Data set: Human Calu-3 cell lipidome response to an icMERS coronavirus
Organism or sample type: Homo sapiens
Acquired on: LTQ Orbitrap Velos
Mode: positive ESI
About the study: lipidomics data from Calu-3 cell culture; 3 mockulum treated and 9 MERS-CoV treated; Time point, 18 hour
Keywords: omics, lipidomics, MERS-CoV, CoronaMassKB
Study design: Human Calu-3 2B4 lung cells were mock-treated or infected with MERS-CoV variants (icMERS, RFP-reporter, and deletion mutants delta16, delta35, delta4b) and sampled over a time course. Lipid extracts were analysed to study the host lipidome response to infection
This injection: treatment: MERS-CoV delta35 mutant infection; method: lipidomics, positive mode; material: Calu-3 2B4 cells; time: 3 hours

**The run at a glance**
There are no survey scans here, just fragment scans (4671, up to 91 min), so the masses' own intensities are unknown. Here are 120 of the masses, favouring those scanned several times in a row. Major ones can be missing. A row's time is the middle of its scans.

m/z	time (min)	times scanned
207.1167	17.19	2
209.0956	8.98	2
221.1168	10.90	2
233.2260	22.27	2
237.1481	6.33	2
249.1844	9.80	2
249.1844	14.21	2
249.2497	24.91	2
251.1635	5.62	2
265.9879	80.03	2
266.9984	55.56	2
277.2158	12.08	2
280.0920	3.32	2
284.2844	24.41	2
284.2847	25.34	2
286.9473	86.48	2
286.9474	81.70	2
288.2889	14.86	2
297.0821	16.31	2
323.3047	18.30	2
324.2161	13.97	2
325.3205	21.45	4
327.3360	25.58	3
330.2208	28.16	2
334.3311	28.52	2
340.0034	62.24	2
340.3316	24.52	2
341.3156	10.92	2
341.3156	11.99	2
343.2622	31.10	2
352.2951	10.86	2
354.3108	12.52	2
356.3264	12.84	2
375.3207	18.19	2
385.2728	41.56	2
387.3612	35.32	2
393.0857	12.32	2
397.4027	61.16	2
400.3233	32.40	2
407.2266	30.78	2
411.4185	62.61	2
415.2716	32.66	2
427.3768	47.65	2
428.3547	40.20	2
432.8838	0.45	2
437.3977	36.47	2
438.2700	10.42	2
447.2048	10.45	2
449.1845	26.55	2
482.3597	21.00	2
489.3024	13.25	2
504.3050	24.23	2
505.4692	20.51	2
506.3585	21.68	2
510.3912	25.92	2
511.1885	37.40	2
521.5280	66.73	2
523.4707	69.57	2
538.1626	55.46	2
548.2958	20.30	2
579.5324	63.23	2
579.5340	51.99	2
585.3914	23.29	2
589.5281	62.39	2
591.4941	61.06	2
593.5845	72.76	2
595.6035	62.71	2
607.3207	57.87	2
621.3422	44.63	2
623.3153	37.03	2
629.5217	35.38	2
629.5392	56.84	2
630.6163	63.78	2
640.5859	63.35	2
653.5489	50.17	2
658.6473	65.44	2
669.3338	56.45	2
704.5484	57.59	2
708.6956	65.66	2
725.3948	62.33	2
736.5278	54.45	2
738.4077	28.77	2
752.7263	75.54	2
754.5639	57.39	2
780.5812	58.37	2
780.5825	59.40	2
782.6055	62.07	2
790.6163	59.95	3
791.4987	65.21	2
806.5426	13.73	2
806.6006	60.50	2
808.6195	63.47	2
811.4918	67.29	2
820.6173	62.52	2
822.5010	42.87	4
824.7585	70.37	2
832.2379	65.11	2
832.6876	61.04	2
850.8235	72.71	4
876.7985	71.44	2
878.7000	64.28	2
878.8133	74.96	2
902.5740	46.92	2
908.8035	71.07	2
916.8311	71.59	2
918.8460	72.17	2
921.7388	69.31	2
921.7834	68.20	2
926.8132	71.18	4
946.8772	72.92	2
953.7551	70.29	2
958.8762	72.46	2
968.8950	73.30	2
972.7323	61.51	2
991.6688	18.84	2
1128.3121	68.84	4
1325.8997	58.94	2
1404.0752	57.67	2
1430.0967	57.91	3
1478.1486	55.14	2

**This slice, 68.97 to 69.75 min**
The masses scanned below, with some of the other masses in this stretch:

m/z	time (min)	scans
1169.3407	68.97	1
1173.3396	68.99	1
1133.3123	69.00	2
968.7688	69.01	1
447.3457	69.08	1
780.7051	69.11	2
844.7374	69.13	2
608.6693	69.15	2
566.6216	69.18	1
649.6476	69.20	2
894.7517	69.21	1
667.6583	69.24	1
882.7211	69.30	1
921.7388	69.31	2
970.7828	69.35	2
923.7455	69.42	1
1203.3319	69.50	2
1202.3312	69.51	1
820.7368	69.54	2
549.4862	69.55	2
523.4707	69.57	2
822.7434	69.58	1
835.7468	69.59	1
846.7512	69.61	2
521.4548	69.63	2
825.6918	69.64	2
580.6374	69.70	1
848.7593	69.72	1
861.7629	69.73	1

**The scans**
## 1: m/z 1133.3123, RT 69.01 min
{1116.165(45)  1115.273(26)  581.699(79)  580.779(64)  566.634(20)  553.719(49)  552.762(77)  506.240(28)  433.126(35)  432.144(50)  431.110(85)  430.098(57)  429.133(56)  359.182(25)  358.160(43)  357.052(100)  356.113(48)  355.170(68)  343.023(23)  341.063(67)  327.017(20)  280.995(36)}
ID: Likely siloxane background ion. A better scan would help confirm this. Confidence 0.93.

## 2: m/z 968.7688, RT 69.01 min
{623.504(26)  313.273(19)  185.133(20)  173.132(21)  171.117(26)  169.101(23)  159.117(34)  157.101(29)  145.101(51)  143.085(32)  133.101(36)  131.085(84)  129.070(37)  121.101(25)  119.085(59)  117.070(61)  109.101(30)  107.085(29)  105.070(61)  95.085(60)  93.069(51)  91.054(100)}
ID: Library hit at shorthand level: TG 60:12 | C63H98O6 | [M+NH4]+. Only the total of carbons and double bonds is known.

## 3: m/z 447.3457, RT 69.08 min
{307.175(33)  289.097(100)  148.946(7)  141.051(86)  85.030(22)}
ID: The ion is C28H47O4+. A better scan would help confirm this. Some main peaks are unassigned, so the spectrum may be mixed.

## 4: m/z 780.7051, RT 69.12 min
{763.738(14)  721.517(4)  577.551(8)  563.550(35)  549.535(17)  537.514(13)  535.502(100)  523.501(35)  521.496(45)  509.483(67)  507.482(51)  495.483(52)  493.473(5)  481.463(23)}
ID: Tentative composition C48H94NO6+.

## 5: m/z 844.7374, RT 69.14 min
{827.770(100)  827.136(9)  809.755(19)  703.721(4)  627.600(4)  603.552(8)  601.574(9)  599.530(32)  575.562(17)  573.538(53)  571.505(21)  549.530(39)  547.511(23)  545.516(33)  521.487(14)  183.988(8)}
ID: Tentative composition C53H98NO6+.

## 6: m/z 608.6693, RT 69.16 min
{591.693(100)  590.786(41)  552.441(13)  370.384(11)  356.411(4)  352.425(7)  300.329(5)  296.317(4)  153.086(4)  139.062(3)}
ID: Tentative composition C41H86NO+. A better scan would help confirm this. Some main peaks are unassigned, so the spectrum may be mixed.

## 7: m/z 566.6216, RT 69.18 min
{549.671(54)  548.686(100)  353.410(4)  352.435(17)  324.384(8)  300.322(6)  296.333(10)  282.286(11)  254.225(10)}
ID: Likely inorganic or metal-containing ion. Confidence 0.80.

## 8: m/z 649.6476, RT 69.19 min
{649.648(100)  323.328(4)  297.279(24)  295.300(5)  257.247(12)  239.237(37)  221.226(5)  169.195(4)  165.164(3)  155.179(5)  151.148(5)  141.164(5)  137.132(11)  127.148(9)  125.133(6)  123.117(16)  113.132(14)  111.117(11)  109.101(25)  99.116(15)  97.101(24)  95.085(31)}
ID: Tentative composition C43H85O3+. This ion alone may not settle the call. Confidence 0.63.

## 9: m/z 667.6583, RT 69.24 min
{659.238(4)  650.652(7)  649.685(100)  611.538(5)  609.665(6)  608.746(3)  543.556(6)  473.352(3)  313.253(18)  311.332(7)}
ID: Tentative composition C43H87O4+. A better scan would help confirm this. Some main peaks are unassigned, so the spectrum may be mixed.

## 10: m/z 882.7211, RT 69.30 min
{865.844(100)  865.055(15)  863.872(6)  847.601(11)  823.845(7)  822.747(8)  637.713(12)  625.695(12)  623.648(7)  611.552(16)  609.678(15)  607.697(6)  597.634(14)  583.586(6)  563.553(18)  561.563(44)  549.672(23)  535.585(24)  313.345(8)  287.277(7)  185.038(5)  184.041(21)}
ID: Tentative composition C52H99NO7P+. The selected precursor is its M+2 isotope peak.

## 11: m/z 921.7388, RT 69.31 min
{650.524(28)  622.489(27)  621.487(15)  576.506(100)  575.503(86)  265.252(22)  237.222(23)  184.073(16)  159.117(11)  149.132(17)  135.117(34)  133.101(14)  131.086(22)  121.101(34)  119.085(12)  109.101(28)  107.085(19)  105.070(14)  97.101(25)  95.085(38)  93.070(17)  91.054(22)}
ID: Small ions: 135.117 C10H15+, 121.101 C9H13+, 109.101 C8H13+, 97.101 C7H13+, 95.085 C7H11+.

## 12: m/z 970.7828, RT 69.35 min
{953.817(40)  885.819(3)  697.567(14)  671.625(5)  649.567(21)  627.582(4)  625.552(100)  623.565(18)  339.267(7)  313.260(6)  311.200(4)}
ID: Tentative composition C63H104NO6+.

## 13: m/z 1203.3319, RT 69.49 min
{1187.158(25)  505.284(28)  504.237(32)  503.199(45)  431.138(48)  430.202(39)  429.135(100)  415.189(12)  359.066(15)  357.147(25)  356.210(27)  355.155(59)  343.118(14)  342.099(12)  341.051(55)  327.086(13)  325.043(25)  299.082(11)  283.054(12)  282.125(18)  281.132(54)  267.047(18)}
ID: Likely siloxane background ion. A better scan would help confirm this. Confidence 0.93.

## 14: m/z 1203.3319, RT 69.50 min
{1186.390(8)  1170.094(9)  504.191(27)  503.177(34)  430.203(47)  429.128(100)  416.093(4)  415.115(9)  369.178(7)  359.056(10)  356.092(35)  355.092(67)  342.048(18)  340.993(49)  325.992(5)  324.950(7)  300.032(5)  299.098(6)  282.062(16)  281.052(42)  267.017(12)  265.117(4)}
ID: Likely siloxane background ion. A better scan would help confirm this. Confidence 0.93.

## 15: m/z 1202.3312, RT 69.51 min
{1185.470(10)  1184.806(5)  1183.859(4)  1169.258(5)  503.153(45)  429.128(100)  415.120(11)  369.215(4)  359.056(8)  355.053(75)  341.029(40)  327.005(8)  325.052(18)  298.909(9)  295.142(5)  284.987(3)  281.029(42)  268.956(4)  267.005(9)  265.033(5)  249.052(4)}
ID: Likely siloxane background ion. A better scan would help confirm this. Confidence 0.93.

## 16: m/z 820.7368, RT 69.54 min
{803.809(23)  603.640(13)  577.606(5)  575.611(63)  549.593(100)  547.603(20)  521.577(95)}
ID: Tentative composition C51H98NO6+.

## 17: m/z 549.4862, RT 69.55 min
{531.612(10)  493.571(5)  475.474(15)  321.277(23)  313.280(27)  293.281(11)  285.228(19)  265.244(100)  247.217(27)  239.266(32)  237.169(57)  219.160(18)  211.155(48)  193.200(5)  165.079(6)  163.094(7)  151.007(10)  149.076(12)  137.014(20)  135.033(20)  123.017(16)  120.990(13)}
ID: The ion is C35H65O4+. A better scan would help confirm this. Some main peaks are unassigned, so the spectrum may be mixed.

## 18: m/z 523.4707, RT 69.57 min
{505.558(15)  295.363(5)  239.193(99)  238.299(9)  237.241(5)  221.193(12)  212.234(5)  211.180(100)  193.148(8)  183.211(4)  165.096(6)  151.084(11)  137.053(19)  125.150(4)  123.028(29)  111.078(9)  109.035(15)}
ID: The ion is C33H63O4+. A better scan would help confirm this. Some main peaks are unassigned, so the spectrum may be mixed.

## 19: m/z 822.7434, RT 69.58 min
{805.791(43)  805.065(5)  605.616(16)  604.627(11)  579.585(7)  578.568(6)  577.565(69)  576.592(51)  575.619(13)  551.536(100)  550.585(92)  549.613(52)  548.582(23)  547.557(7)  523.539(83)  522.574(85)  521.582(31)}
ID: Tentative composition C51H98NO6+. The selected precursor is its M+2 isotope peak.

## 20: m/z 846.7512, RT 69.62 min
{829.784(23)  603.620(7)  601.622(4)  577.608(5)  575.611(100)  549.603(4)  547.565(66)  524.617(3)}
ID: Tentative composition C53H100NO6+.

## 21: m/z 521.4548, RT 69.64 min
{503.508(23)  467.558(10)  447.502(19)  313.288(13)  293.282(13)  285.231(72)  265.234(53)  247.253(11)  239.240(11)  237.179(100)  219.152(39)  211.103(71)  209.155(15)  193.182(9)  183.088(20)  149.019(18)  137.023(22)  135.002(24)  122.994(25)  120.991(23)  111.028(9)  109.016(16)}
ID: The ion is C33H61O4+. A better scan would help confirm this. Some main peaks are unassigned, so the spectrum may be mixed.

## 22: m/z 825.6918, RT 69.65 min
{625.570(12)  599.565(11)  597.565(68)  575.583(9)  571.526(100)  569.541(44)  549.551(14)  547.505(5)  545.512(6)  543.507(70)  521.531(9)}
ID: The ion is C51H94NaO6+. A better scan would help confirm this.

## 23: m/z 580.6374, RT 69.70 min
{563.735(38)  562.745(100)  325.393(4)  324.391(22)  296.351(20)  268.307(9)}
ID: Likely inorganic or metal-containing ion. Confidence 0.80.

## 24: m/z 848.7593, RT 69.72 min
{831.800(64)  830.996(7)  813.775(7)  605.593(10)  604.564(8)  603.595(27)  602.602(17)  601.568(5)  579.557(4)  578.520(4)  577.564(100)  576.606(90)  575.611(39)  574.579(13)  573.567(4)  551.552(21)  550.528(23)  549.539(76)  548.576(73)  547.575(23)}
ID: Tentative composition C53H100NO6+. The selected precursor is its M+2 isotope peak.

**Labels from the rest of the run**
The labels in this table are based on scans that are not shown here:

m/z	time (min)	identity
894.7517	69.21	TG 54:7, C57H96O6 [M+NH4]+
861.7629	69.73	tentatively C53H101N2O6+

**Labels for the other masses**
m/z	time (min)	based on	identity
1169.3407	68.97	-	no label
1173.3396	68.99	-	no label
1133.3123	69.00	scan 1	probably a siloxane background ion
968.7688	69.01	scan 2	putatively TG 60:12, C63H98O6 [M+NH4]+
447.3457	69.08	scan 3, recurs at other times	probably C28H47O4+ (the spectrum may be mixed) (perhaps background, or a peak's tail)
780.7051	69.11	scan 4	tentatively C48H94NO6+
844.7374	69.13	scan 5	tentatively C53H98NO6+
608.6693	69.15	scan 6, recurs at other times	tentatively C41H86NO+ (the spectrum may be mixed) (perhaps background, or a peak's tail)
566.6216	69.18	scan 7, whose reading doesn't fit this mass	no label
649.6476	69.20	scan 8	tentatively C43H85O3+
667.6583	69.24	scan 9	tentatively C43H87O4+ (the spectrum may be mixed)
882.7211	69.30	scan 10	perhaps an isotope peak of C52H99NO7P+
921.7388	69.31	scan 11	no label
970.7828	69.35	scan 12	tentatively C63H104NO6+
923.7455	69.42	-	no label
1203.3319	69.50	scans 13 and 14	probably a siloxane background ion
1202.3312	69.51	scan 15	probably a siloxane background ion
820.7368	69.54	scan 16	tentatively C51H98NO6+
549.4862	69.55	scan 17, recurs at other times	probably C35H65O4+ (the spectrum may be mixed) (perhaps background, or a peak's tail)
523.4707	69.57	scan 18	probably C33H63O4+ (the spectrum may be mixed)
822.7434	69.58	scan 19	perhaps an isotope peak of C51H98NO6+
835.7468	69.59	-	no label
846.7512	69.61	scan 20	tentatively C53H100NO6+
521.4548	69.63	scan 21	probably C33H61O4+ (the spectrum may be mixed)
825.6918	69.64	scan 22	probably C51H94NaO6+
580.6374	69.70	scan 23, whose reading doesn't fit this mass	no label
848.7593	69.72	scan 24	perhaps an isotope peak of C53H100NO6+